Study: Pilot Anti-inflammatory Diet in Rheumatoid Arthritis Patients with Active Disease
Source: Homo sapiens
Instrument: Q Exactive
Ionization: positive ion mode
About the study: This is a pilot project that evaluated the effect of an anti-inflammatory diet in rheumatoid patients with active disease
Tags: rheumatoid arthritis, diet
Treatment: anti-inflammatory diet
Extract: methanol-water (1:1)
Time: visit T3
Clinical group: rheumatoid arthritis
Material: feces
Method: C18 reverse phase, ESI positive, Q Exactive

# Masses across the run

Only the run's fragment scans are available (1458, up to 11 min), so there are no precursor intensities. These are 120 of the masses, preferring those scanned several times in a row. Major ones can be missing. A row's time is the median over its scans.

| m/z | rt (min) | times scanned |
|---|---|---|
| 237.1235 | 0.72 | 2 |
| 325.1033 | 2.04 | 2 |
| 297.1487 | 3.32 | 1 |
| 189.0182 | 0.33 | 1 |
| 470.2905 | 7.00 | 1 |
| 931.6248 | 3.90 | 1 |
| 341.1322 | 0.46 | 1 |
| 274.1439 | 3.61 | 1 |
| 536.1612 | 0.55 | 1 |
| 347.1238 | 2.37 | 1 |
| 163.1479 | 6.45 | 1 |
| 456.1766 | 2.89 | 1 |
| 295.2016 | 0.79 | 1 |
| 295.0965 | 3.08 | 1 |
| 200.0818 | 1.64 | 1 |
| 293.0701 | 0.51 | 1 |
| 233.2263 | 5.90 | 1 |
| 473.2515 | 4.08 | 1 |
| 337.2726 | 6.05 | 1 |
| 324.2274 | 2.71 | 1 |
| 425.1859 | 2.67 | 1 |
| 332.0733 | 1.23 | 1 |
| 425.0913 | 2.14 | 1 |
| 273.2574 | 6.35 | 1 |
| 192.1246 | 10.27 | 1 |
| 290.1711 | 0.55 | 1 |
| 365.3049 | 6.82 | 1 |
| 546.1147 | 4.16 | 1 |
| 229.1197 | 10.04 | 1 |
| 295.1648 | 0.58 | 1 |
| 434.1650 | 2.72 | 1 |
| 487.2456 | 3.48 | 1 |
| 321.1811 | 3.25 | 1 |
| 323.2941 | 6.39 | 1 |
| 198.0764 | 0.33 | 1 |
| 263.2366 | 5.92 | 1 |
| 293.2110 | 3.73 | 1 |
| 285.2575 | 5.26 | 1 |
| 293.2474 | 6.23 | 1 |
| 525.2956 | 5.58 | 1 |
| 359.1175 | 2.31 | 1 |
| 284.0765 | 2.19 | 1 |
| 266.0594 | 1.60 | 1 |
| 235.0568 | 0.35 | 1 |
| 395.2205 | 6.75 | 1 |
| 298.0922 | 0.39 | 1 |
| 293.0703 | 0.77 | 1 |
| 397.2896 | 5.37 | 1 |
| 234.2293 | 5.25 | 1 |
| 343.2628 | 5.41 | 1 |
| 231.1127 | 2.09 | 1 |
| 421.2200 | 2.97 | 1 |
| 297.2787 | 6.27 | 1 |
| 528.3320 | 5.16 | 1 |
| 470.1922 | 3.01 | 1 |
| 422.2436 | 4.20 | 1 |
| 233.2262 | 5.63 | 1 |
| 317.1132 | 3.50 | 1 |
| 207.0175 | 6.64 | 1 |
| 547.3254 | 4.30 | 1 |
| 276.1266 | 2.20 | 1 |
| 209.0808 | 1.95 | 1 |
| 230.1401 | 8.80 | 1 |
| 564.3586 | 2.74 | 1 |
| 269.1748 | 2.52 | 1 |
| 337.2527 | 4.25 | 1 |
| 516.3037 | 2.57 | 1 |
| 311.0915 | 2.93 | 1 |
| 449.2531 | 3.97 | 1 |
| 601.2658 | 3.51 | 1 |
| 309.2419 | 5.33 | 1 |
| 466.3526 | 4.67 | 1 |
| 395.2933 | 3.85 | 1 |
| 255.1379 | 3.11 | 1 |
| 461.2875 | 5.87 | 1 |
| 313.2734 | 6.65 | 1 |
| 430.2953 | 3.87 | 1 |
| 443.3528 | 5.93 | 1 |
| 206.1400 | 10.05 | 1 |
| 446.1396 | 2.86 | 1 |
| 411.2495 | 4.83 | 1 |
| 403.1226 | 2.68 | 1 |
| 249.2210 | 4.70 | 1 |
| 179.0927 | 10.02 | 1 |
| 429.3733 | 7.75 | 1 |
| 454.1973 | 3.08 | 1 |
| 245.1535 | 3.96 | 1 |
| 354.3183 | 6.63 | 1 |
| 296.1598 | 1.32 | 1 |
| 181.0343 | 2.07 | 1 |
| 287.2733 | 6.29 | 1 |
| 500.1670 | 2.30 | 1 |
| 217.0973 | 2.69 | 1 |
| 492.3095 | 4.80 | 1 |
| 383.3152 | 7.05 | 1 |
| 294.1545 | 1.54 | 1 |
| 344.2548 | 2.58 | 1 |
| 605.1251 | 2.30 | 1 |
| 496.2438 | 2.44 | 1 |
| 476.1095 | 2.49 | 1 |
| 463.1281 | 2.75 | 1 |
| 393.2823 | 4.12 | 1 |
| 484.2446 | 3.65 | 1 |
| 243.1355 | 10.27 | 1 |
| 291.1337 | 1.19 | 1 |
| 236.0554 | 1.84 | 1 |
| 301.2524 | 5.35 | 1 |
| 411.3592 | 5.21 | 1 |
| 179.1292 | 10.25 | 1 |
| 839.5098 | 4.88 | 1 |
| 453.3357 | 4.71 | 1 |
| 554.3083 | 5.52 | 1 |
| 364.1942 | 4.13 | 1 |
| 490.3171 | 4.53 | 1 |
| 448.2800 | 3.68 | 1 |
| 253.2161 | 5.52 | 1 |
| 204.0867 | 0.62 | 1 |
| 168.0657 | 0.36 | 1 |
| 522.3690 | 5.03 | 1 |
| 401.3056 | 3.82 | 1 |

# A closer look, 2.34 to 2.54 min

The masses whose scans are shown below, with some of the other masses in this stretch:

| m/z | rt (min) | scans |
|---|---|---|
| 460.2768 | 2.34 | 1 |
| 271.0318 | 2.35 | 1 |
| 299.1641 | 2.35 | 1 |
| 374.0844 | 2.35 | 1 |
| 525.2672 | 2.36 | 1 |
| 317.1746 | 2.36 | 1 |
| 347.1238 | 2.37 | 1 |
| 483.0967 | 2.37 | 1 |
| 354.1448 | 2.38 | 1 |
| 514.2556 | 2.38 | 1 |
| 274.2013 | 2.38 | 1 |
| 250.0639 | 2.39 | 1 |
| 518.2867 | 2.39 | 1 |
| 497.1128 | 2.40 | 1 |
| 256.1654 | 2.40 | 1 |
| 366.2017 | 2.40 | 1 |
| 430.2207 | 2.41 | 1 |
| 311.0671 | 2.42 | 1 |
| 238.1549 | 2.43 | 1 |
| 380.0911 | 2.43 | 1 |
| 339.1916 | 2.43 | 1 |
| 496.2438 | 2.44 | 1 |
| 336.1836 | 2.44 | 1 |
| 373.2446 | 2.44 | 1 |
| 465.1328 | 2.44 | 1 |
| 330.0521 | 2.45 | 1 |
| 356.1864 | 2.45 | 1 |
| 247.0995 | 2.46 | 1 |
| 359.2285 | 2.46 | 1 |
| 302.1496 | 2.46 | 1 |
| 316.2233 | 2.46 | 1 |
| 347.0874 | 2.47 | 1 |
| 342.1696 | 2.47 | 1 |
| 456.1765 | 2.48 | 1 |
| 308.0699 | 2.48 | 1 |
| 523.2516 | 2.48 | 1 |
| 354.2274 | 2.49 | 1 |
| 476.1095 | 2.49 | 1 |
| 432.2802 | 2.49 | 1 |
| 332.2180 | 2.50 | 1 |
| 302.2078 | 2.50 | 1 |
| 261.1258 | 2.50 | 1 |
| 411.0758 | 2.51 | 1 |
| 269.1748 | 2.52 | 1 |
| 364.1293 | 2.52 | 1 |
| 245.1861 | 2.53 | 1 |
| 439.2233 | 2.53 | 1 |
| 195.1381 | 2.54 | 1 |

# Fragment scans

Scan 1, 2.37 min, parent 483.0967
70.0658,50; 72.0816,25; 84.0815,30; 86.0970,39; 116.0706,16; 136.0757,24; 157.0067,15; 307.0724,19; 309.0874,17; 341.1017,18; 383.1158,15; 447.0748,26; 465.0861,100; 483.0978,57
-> Mass differences fit H2O to 465.0861. Low-mass fragments fit 136.0757 C8H10NO+, 116.0706 C5H10NO2+, 86.0970 C5H12N+, 84.0815 C5H10N+, 70.0658 C4H8N+. Tentative formulas, best first: C22H19N4O7S+, score 0.27. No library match.

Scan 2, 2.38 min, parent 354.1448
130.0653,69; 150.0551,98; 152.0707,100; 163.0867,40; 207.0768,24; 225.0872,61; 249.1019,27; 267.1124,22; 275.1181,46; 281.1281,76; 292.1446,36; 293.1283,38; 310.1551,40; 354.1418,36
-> C19H20N3O4+; most likely C19H19N3O4 as [M+H]+. No structure assigned. Estimated probability 0.87.
Peak assignments:
  130.0653 C9H8N+
  150.0551 C8H8NO2+
  152.0707 C8H10NO2+
  163.0867 C9H11N2O+
  207.0768 C10H11N2O3+
  225.0872 C10H13N2O4+
  249.1019 C16H13N2O+
  267.1124 C16H15N2O2+
  275.1181 C18H15N2O+
  281.1281 C17H17N2O2+
  292.1446 C18H18N3O+
  293.1283 C18H17N2O2+
  310.1551 C18H20N3O2+
  354.1418 precursor
Chance of each structure for C19H19N3O4 [M+H]+:
  Cc1ncc(CO)c(C2NC(C(=O)O)Cc3c2[nH]c2ccccc32)c1O 46%
  Cc1ncc(CO)c(C=NC(Cc2c[nH]c3ccccc23)C(=O)O)c1O 9%
  O=C(O)C1=CC(=CC=NC(Cc2c[nH]c3ccccc23)C(=O)O)CCN1 3%
  none of these 42%

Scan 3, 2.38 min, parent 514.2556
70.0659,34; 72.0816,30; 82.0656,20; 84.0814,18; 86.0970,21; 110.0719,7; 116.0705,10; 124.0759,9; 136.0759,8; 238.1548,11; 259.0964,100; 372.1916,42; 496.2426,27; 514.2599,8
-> Ion formula probably C27H36N3O7+. This ion alone may not settle the call. Estimated probability 0.71.
Peak assignments:
  70.0659 C4H8N+
  72.0816 C4H10N+
  82.0656 C5H8N+
  84.0814 C5H10N+
  86.0970 C5H12N+
  110.0719 C5H8N3+
  116.0705 C5H10NO2+
  124.0759 C7H10NO+
  136.0759 C8H10NO+
  238.1548 C12H20N3O2+
  259.0964 C15H15O4+
  372.1916 C20H26N3O4+
  514.2599 precursor

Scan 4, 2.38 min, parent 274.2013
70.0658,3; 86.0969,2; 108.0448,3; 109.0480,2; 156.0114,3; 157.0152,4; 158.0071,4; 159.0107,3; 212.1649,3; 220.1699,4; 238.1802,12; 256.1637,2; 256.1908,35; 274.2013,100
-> C14H28NO4+; most likely C14H27NO4 as [M+H]+. No structure assigned. Estimated probability 0.83.
Peak assignments:
  70.0658 C4H8N+
  86.0969 C5H12N+
  108.0448 C6H6NO+
  212.1649 C12H22NO2+
  220.1699 C14H22NO+
  238.1802 C14H24NO2+
  256.1908 C14H26NO3+
  274.2013 precursor

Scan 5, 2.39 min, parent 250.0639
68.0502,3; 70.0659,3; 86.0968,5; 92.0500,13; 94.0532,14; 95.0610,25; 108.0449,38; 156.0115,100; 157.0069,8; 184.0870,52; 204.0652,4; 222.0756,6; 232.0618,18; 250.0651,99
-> Level 2: Sulfapyridine | C11H11N3O2S | [M+H]+ | Nc1ccc(S(=O)(=O)Nc2ccccn2)cc1.
Peak assignments:
  92.0500 C6H6N+
  94.0532 C5H6N2+•
  95.0610 C5H7N2+
  108.0449 C6H6NO+
  156.0115 C6H6NO2S+
  157.0069 C5H5N2O2S+
  184.0870 C11H10N3+
  250.0651 precursor

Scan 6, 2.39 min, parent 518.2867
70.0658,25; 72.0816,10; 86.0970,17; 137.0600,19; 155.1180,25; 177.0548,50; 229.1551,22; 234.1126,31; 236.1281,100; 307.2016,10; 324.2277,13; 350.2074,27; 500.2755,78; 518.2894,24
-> Low-mass fragments fit 155.1180 C8H15N2O+, 86.0970 C5H12N+, 70.0658 C4H8N+. Tentative formulas, best first: C27H40N3O7+, score 0.45. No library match.

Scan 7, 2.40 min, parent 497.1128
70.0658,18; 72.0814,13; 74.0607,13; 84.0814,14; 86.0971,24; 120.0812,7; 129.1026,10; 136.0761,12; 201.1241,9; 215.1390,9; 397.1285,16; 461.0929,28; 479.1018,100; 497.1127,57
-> Mass differences fit 2 H2O to 461.0929. Low-mass fragments fit 136.0761 C8H10NO+, 129.1026 C6H13N2O+, 120.0812 C8H10N+, 86.0971 C5H12N+, 84.0814 C5H10N+, 74.0607 C3H8NO+, 72.0814 C4H10N+, 70.0658 C4H8N+. Tentative formulas, best first: C23H21N4O7S+, score 0.24. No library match.

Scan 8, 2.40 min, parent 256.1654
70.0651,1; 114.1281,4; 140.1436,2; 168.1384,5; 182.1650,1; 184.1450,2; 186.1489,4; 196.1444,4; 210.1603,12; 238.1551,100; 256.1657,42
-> C12H22N3O3+; most likely C12H21N3O3 as [M+H]+. No structure assigned. Estimated probability 0.97. Likely class: Carboxylic acids and derivatives.
Peak assignments:
  114.1281 C7H16N+
  168.1384 C10H18NO+
  186.1489 C10H20NO2+
  196.1444 C10H18N3O+
  210.1603 C11H20N3O+
  238.1551 C12H20N3O2+
  256.1657 precursor

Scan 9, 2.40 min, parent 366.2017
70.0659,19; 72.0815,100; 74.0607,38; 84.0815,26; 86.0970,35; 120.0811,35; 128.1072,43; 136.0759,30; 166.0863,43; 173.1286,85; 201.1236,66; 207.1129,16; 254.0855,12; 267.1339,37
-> C18H28N3O5+; most likely C18H27N3O5 as [M+H]+. No structure assigned. Estimated probability 0.98. Likely class: Polypeptides.
Peak assignments:
  70.0659 C4H8N+
  72.0815 C4H10N+
  74.0607 C3H8NO+
  84.0815 C5H10N+
  86.0970 C5H12N+
  120.0811 C8H10N+
  128.1072 C7H14NO+
  136.0759 C8H10NO+
  166.0863 C9H12NO2+
  173.1286 C8H17N2O2+
  201.1236 C9H17N2O3+
  207.1129 C11H15N2O2+
  267.1339 C13H19N2O4+
Chance of each structure for C18H27N3O5 [M+H]+:
  Val-Thr-Phe, CC(C)C(N)C(=O)NC(C(=O)NC(Cc1ccccc1)C(=O)O)C(C)O 26%
  Thr-Val-Phe, CC(C)C(NC(=O)C(N)C(C)O)C(=O)NC(Cc1ccccc1)C(=O)O 8%
  none of these 66%

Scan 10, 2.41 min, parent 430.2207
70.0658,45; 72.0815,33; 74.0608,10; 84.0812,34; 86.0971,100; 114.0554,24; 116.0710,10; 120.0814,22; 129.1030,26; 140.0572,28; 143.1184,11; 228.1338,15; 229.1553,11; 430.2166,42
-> Low-mass fragments fit 143.1184 C7H15N2O+, 129.1030 C6H13N2O+, 120.0814 C8H10N+, 116.0710 C5H10NO2+, 114.0554 C5H8NO2+, 86.0971 C5H12N+, 84.0812 C5H10N+, 74.0608 C3H8NO+, 72.0815 C4H10N+, 70.0658 C4H8N+. Formula: undetermined. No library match.

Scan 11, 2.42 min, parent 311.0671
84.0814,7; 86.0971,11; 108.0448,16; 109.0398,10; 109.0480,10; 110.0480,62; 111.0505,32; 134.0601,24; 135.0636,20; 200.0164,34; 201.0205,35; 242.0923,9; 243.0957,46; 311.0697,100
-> Low-mass fragments fit 109.0398 C5H5N2O+, 108.0448 C6H6NO+, 86.0971 C5H12N+, 84.0814 C5H10N+. Formula: undetermined. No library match.

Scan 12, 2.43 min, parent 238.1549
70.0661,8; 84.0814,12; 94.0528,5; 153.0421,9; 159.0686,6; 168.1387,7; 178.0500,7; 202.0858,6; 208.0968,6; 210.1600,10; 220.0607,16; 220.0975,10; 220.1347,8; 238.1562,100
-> The ion is C12H20N3O2+. This ion alone may not settle the call.

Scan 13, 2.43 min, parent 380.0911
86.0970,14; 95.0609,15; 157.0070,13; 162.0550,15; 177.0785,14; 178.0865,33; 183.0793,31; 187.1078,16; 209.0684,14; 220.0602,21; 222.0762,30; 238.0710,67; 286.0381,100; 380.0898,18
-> C16H18N3O6S+; most likely C16H17N3O6S as [M+H]+. No structure assigned. Estimated probability 0.96.
Peak assignments:
  86.0970 C5H12N+
  95.0609 C5H7N2+
  157.0070 C5H5N2O2S+
  162.0550 C9H8NO2+
  177.0785 C10H11NO2+•
  178.0865 C10H12NO2+
  209.0684 C10H11NO4+•
  220.0602 C11H10NO4+
  222.0762 C11H12NO4+
  238.0710 C11H12NO5+
  286.0381 C11H12NO6S+
  380.0898 precursor
Chance of each structure for C16H17N3O6S [M+H]+:
  O=C(O)CCC(Nc1ccc(S(=O)(=O)Nc2ccccn2)cc1)C(=O)O (in silico) 9%
  O=C(O)CCCC(=O)Nc1ccc(S(=O)(=O)Nc2ccccn2)c(O)c1 (in silico) 6%
  none of these 85%

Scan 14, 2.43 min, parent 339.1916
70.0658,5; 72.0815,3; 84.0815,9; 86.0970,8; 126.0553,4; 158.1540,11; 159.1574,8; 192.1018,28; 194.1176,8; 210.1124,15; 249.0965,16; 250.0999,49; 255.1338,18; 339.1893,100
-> Tentative formulas, best first: C17H27N2O5+, score 0.82. The first would be C17H26N2O5 as [M+H]+. If C17H27N2O5+: assigned product ions: 255.1338 C12H19N2O4+, 210.1124 C11H16NO3+, 194.1176 C11H16NO2+, 192.1018 C11H14NO2+, 158.1540 C9H20NO+, 126.0553 C6H8NO2+, 86.0970 C5H12N+, 84.0815 C5H10N+, 72.0815 C4H10N+, 70.0658 C4H8N+. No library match.

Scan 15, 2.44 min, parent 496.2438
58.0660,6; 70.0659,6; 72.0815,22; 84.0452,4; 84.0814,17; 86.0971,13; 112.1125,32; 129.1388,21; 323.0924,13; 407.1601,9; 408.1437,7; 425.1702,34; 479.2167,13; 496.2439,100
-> C27H34N3O6+; most likely C27H33N3O6 as [M+H]+. No structure assigned. Estimated probability 0.94.
Peak assignments:
  58.0660 C3H8N+
  70.0659 C4H8N+
  72.0815 C4H10N+
  84.0452 C4H6NO+
  84.0814 C5H10N+
  86.0971 C5H12N+
  112.1125 C7H14N+
  129.1388 C7H17N2+
  323.0924 C19H15O5+
  407.1601 C23H23N2O5+
  408.1437 C23H22NO6+
  425.1702 C23H25N2O6+
  479.2167 C27H31N2O6+
  496.2439 precursor

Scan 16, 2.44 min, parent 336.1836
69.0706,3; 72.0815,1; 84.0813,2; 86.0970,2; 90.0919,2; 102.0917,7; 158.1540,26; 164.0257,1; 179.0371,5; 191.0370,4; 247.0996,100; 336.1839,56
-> Putatively Hydroxychloroquine (C18H26ClN3O, [M+H]+): CCN(CCO)CCCC(C)Nc1ccnc2cc(Cl)ccc12.
Peak assignments:
  69.0706 C5H9+
  84.0813 C5H10N+
  90.0919 C4H12NO+
  102.0917 C5H12NO+
  158.1540 C9H20NO+
  164.0257 C9H7ClN+
  179.0371 C9H8ClN2+
  191.0370 C10H8ClN2+
  247.0996 C14H16ClN2+
  336.1839 precursor

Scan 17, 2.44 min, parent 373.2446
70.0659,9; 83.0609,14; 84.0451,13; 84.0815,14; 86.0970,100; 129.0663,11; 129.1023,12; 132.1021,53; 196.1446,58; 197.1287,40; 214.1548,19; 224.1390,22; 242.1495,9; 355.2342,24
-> C17H33N4O5+; most likely C17H32N4O5 as [M+H]+. No structure assigned. Estimated probability 0.99.
Peak assignments:
  70.0659 C4H8N+
  83.0609 C4H7N2+
  84.0451 C4H6NO+
  84.0815 C5H10N+
  86.0970 C5H12N+
  129.0663 C5H9N2O2+
  129.1023 C6H13N2O+
  132.1021 C6H14NO2+
  196.1446 C10H18N3O+
  197.1287 C10H17N2O2+
  214.1548 C10H20N3O2+
  224.1390 C11H18N3O2+
  242.1495 C11H20N3O3+
  355.2342 C17H31N4O4+
Chance of each structure for C17H32N4O5 [M+H]+:
  Gln-Ile-Leu, CCC(C)C(NC(=O)C(N)CCC(N)=O)C(=O)NC(CC(C)C)C(=O)O 8%
  Gln-Leu-Ile, CCC(C)C(NC(=O)C(CC(C)C)NC(=O)C(N)CCC(N)=O)C(=O)O 5%
  Gln-Leu-Leu, CC(C)CC(NC(=O)C(CC(C)C)NC(=O)C(N)CCC(N)=O)C(=O)O 5%
  none of these 82%

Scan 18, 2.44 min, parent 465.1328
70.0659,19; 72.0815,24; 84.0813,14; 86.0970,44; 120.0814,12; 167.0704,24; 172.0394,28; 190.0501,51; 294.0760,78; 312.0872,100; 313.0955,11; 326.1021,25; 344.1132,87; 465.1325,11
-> Tentative formulas, best first: C21H25N2O8S+, score 0.51. If C21H25N2O8S+: assigned ions: 344.1132 C18H18NO6+, 326.1021 C18H16NO5+, 312.0872 C17H14NO5+, 294.0760 C17H12NO4+, 190.0501 C10H8NO3+, 172.0394 C10H6NO2+, 167.0704 C9H11O3+, 120.0814 C8H10N+, 86.0970 C5H12N+, 84.0813 C5H10N+, 72.0815 C4H10N+, 70.0659 C4H8N+. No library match.

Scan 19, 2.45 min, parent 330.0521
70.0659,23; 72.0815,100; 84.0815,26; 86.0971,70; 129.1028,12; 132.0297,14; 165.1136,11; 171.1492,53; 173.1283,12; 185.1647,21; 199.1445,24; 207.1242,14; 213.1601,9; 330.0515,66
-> The ion is C13H13N3NaO4S+. This ion alone may not settle the call.

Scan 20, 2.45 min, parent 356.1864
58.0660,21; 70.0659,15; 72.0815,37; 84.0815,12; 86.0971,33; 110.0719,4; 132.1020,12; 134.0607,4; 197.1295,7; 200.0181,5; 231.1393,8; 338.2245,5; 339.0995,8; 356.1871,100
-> Ion formula probably C21H26NO4+. This scan alone may not settle the call. Estimated probability 0.66.
Peak assignments:
  58.0660 C3H8N+
  70.0659 C4H8N+
  72.0815 C4H10N+
  84.0815 C5H10N+
  86.0971 C5H12N+
  132.1020 C6H14NO2+
  134.0607 C8H8NO+
  356.1871 precursor
Chance of each structure for C21H26NO4 [M]+:
  COC1=CC23CC[N+](C)(C)C(Cc4cc(OC)c(OC)cc42)C3=CC1=O (in silico) 12%
  COC1=CC23CC[N+](C)(C)C(Cc4ccc(OC)c(OC)c42)C3=CC1=O 4%
  none of these 84%

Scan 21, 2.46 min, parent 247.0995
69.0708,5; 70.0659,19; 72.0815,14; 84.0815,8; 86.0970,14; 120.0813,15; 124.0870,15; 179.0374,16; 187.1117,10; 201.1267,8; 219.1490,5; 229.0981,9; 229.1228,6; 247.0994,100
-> C14H16ClN2+; most likely C14H15ClN2 as [M+H]+. No structure assigned. This scan alone may not settle the call. Estimated probability 0.86.
Peak assignments:
  69.0708 C5H9+
  70.0659 C4H8N+
  72.0815 C4H10N+
  84.0815 C5H10N+
  86.0970 C5H12N+
  120.0813 C8H10N+
  179.0374 C9H8ClN2+
  247.0994 precursor

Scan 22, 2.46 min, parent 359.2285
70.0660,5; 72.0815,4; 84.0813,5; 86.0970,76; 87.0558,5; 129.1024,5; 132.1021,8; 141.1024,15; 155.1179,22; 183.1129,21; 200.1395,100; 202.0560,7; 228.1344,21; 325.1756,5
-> Tentatively Asn-Leu-Ile, CCC(C)C(NC(=O)C(CC(C)C)NC(=O)C(N)CC(N)=O)C(=O)O or a related isomer (C16H30N4O5, [M+H]+). Estimated probability 0.52. Likely class: Polypeptides.
Peak assignments:
  70.0660 C4H8N+
  72.0815 C4H10N+
  84.0813 C5H10N+
  86.0970 C5H12N+
  87.0558 C3H7N2O+
  129.1024 C6H13N2O+
  132.1021 C6H14NO2+
  141.1024 C7H13N2O+
  155.1179 C8H15N2O+
  183.1129 C9H15N2O2+
  200.1395 C9H18N3O2+
  228.1344 C10H18N3O3+

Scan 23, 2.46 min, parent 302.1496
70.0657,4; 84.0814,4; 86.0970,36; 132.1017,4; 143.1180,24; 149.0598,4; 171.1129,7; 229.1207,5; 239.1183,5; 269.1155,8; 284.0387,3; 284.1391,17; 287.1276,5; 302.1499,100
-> Ion formula probably C16H20N3O3+. Estimated probability 0.69.
Peak assignments:
  70.0657 C4H8N+
  84.0814 C5H10N+
  86.0970 C5H12N+
  132.1017 C6H14NO2+
  143.1180 C7H15N2O+
  149.0598 C9H9O2+
  171.1129 C8H15N2O2+
  229.1207 C13H15N3O+•
  239.1183 C15H15N2O+
  269.1155 C15H15N3O2+•
  284.1391 C16H18N3O2+
  287.1276 C15H17N3O3+•
  302.1499 precursor

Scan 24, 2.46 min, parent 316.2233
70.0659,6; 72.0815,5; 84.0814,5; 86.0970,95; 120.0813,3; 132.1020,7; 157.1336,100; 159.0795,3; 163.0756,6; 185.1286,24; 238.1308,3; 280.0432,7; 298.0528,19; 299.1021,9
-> C15H30N3O4+; most likely C15H29N3O4 as [M+H]+. No structure assigned. Estimated probability 0.96.
Peak assignments:
  70.0659 C4H8N+
  72.0815 C4H10N+
  84.0814 C5H10N+
  86.0970 C5H12N+
  132.1020 C6H14NO2+
  157.1336 C8H17N2O+
  163.0756 C10H11O2+
  185.1286 C9H17N2O2+
Chance of each structure for C15H29N3O4 [M+H]+:
  Ala-Ile-Ile, CCC(C)C(NC(=O)C(NC(=O)C(C)N)C(C)CC)C(=O)O 8%
  Ala-Ile-Leu, CCC(C)C(NC(=O)C(C)N)C(=O)NC(CC(C)C)C(=O)O 6%
  Ala-Leu-Ile, CCC(C)C(NC(=O)C(CC(C)C)NC(=O)C(C)N)C(=O)O 5%
  Ala-Leu-Leu, CC(C)CC(NC(=O)C(CC(C)C)NC(=O)C(C)N)C(=O)O 3%
  none of these 78%

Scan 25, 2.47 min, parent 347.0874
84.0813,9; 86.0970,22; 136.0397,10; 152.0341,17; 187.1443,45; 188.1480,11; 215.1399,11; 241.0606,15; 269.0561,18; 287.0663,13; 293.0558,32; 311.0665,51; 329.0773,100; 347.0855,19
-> C16H15N2O7+; most likely C16H14N2O7 as [M+H]+. No structure assigned. Estimated probability 0.96.
Peak assignments:
  136.0397 C7H6NO2+
  152.0341 C7H6NO3+
  241.0606 C13H9N2O3+
  269.0561 C14H9N2O4+
  287.0663 C14H11N2O5+
  293.0558 C16H9N2O4+
  311.0665 C16H11N2O5+
  329.0773 C16H13N2O6+
  347.0855 precursor

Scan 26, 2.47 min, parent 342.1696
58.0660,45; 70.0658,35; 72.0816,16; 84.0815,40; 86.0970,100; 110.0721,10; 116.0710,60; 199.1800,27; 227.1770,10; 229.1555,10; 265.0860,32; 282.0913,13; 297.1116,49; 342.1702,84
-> C20H24NO4+; most likely C20H24NO4 as [M]+. No structure assigned. Estimated probability 0.85.
Peak assignments:
  58.0660 C3H8N+
  70.0658 C4H8N+
  72.0816 C4H10N+
  84.0815 C5H10N+
  86.0970 C5H12N+
  116.0710 C5H10NO2+
  265.0860 C17H13O3+
  297.1116 C18H17O4+
  342.1702 precursor
Chance of each structure:
  Magnoflorine, COc1cc2c3c(c1[O-])-c1c(ccc(OC)c1O)CC3[N+](C)(C)CC2 as [M]+ 11%
  COc1cc2c(cc1O)CC1c3c(cc(O)c(OC)c3-2)CC[N+]1(C)C as [M]+ 7%
  CCN1CCc2cc(OC)c(O)c3c2C1Cc1cc(O)c(OC)cc1-3 as [M+H]+ 6%
  COc1ccc2c(c1O)-c1c(OC)c(O)cc3c1C(C2)[N+](C)(C)CC3 as [M]+ 5%
  COc1cc2c3c(c1O)-c1c(ccc(O)c1OC)CC3[N+](C)(C)CC2 as [M]+ 4%
  none of these 67%

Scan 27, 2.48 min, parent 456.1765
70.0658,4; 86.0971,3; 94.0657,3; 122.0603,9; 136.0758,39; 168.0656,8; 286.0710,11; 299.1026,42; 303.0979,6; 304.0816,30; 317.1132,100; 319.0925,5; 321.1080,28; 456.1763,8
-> Tentative formulas, best first: C23H26N3O7+, score 0.71. The first would be C23H25N3O7 as [M+H]+. If C23H26N3O7+: fragment formulas: 321.1080 C15H17N2O6+, 319.0925 C15H15N2O6+, 317.1132 C16H17N2O5+, 304.0816 C15H14NO6+, 303.0979 C15H15N2O5+, 299.1026 C16H15N2O4+, 286.0710 C15H12NO5+, 168.0656 C8H10NO3+, 136.0758 C8H10NO+, 122.0603 C7H8NO+, 70.0658 C4H8N+. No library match.

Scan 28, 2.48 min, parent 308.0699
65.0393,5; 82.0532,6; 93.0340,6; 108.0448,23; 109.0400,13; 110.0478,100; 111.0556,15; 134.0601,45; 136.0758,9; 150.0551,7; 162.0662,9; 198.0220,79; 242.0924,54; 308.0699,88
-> Tentatively N-[4-[(3-hydroxy-2-pyridinyl)sulfamoyl]phenyl]acetamide, CC(=O)Nc1ccc(S(=O)(=O)Nc2ncccc2O)cc1 (C13H13N3O4S, [M+H]+). Estimated probability 0.64. Likely class: Benzene and substituted derivatives.
Peak assignments:
  65.0393 C5H5+
  93.0340 C6H5O+
  108.0448 C6H6NO+
  109.0400 C5H5N2O+
  110.0478 C5H6N2O+•
  111.0556 C5H7N2O+
  134.0601 C8H8NO+
  136.0758 C8H10NO+
  150.0551 C8H8NO2+
  162.0662 C8H8N3O+
  198.0220 C8H8NO3S+
  242.0924 C13H12N3O2+
  308.0699 precursor
Chance of each structure for C13H13N3O4S [M+H]+:
  N-[4-[(3-hydroxy-2-pyridinyl)sulfamoyl]phenyl]acetamide, CC(=O)Nc1ccc(S(=O)(=O)Nc2ncccc2O)cc1 64%
  N-[4-[(5-hydroxy-2-pyridinyl)sulfamoyl]phenyl]acetamide, CC(=O)Nc1ccc(S(=O)(=O)Nc2ccc(O)cn2)cc1 8%
  none of these 28%

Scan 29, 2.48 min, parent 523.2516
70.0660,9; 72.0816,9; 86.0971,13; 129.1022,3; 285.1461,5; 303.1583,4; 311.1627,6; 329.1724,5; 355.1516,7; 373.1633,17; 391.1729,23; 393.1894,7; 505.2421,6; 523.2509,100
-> Mass differences fit H2O to 505.2421. Low-mass fragments fit 129.1022 C6H13N2O+, 86.0971 C5H12N+. Tentative formulas, best first: C23H35N6O8+, score 0.10. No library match.

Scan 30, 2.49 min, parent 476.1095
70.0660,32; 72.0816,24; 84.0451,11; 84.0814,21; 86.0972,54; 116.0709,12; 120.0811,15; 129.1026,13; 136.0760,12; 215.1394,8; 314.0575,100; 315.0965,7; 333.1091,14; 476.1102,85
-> Mass differences fit C6H10O5 to 314.0575. Low-mass fragments fit 136.0760 C8H10NO+, 129.1026 C6H13N2O+, 120.0811 C8H10N+, 116.0709 C5H10NO2+, 86.0972 C5H12N+, 84.0814 C5H10N+, 84.0451 C4H6NO+. Formula: undetermined. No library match.

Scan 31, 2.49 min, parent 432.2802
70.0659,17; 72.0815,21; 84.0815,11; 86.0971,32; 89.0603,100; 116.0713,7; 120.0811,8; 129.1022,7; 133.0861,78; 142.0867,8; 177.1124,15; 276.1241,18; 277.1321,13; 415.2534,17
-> The ion is C18H42NO10+. Estimated probability 1.00. Likely class: Organooxygen compounds.
Peak assignments:
  89.0603 C4H9O2+
  133.0861 C6H13O3+
  177.1124 C8H17O4+
  415.2534 C18H39O10+

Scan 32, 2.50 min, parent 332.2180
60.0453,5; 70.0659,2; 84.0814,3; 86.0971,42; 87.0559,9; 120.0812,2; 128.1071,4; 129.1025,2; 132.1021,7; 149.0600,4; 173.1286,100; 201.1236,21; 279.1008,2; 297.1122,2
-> C15H30N3O5+; most likely C15H29N3O5 as [M+H]+. No structure assigned. Estimated probability 0.99. Likely class: Carboxylic acids and derivatives.
Peak assignments:
  60.0453 C2H6NO+
  86.0971 C5H12N+
  87.0559 C3H7N2O+
  128.1071 C7H14NO+
  132.1021 C6H14NO2+
  173.1286 C8H17N2O2+
  201.1236 C9H17N2O3+
Chance of each structure for C15H29N3O5 [M+H]+:
  Ser-Ile-Ile, CCC(C)C(NC(=O)C(NC(=O)C(N)CO)C(C)CC)C(=O)O 16%
  Ser-Ile-Leu, CCC(C)C(NC(=O)C(N)CO)C(=O)NC(CC(C)C)C(=O)O 10%
  Ser-Leu-Leu, CC(C)CC(NC(=O)C(CC(C)C)NC(=O)C(N)CO)C(=O)O 4%
  Ser-Leu-Ile, CCC(C)C(NC(=O)C(CC(C)C)NC(=O)C(N)CO)C(=O)O 4%
  none of these 66%

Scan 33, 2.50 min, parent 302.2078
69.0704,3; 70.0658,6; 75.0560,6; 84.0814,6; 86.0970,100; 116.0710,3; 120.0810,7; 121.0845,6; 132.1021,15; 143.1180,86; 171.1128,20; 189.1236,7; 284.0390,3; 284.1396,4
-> C14H28N3O4+; most likely C14H27N3O4 as [M+H]+. No structure assigned. Estimated probability 0.98.
Peak assignments:
  70.0658 C4H8N+
  75.0560 C2H7N2O+
  84.0814 C5H10N+
  86.0970 C5H12N+
  120.0810 C8H10N+
  132.1021 C6H14NO2+
  143.1180 C7H15N2O+
  171.1128 C8H15N2O2+
  189.1236 C8H17N2O3+
Chance of each structure for C14H27N3O4 [M+H]+:
  Gly-Ile-Ile, CCC(C)C(NC(=O)C(NC(=O)CN)C(C)CC)C(=O)O 17%
  Gly-Leu-Ile, CCC(C)C(NC(=O)C(CC(C)C)NC(=O)CN)C(=O)O 5%
  Gly-Ile-Leu, CCC(C)C(NC(=O)CN)C(=O)NC(CC(C)C)C(=O)O 4%
  none of these 74%

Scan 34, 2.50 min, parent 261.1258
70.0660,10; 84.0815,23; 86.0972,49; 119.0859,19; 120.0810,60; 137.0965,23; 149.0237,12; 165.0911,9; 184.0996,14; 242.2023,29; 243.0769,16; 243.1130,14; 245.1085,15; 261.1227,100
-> Low-mass fragments fit 137.0965 C9H13O+, 119.0859 C9H11+, 86.0972 C5H12N+, 84.0815 C5H10N+. Formula: undetermined. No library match.

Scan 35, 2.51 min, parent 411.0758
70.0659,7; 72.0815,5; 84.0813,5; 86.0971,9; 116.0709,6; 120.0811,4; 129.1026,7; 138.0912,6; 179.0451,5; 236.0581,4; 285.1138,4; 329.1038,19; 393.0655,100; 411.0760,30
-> C19H15N4O5S+; most likely C19H14N4O5S as [M+H]+. No structure assigned. Estimated probability 0.96.
Peak assignments:
  179.0451 C8H7N2O3+
  329.1038 C19H13N4O2+
  393.0655 C19H13N4O4S+
  411.0760 precursor

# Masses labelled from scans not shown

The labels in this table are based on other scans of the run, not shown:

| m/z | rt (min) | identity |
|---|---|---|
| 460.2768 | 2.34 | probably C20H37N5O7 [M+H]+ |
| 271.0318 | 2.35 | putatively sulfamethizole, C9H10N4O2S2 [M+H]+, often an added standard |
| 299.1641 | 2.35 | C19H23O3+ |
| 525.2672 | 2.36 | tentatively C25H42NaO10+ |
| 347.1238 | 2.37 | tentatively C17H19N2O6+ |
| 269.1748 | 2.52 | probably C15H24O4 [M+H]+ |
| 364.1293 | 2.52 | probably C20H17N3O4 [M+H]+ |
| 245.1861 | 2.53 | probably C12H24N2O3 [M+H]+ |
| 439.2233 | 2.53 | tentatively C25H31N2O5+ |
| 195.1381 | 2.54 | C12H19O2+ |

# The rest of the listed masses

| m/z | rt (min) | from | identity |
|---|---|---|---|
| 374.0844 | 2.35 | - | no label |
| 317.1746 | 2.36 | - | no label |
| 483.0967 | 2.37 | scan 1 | no label |
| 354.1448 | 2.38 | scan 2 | probably C19H19N3O4 [M+H]+ |
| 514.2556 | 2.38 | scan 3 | tentatively C27H36N3O7+ |
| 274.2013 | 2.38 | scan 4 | probably C14H27NO4 [M+H]+ |
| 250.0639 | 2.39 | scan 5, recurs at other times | putatively Sulfapyridine, C11H11N3O2S [M+H]+, often an added standard (perhaps background, or a peak's tail) |
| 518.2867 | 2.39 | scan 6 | no label |
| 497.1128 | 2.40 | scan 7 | no label |
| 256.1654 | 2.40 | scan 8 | probably C12H21N3O3 [M+H]+ |
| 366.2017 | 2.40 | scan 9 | probably C18H27N3O5 [M+H]+ |
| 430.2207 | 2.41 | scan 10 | no label |
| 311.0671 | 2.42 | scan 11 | no label |
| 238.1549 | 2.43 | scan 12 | probably C12H20N3O2+ |
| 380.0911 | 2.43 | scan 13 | probably C16H17N3O6S [M+H]+ |
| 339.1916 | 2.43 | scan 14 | no label |
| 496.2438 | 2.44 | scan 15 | probably C27H33N3O6 [M+H]+ |
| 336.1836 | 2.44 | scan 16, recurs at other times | putatively Hydroxychloroquine, C18H26ClN3O [M+H]+ (perhaps background, or a peak's tail) |
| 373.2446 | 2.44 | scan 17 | probably C17H32N4O5 [M+H]+ |
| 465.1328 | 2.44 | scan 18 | no label |
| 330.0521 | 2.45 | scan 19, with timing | probably [M+Na]+ of the molecule that gives 308.0699 (C13H13N3O4S) |
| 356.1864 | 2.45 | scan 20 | tentatively C21H26NO4+ |
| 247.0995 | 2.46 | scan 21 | probably C14H15ClN2 [M+H]+ |
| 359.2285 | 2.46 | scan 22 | tentatively Asn-Leu-Ile or an isomer, C16H30N4O5 [M+H]+ |
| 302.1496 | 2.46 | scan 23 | tentatively C16H20N3O3+ |
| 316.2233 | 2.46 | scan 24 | probably C15H29N3O4 [M+H]+ |
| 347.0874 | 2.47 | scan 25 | probably C16H14N2O7 [M+H]+ |
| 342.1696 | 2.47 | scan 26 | probably C20H24NO4 [M]+ |
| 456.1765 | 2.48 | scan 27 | no label |
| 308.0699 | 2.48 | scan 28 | tentatively N-[4-[(3-hydroxy-2-pyridinyl)sulfamoyl]phenyl]acetamide, C13H13N3O4S [M+H]+ |
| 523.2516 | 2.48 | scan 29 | no label |
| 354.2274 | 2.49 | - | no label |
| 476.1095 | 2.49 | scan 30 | no label |
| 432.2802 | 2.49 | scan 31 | C18H42NO10+ |
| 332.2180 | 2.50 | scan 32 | probably C15H29N3O5 [M+H]+ |
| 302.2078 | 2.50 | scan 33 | probably C14H27N3O4 [M+H]+ |
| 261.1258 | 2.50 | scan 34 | no label |
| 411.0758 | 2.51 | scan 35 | probably C19H14N4O5S [M+H]+ |

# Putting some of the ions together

- At 2.48 min, 2 masses probably come from one molecule, tentatively N-[4-[(3-hydroxy-2-pyridinyl)sulfamoyl]phenyl]acetamide (C13H13N3O4S): 308.0699 [M+H]+ and 330.0521 [M+Na]+.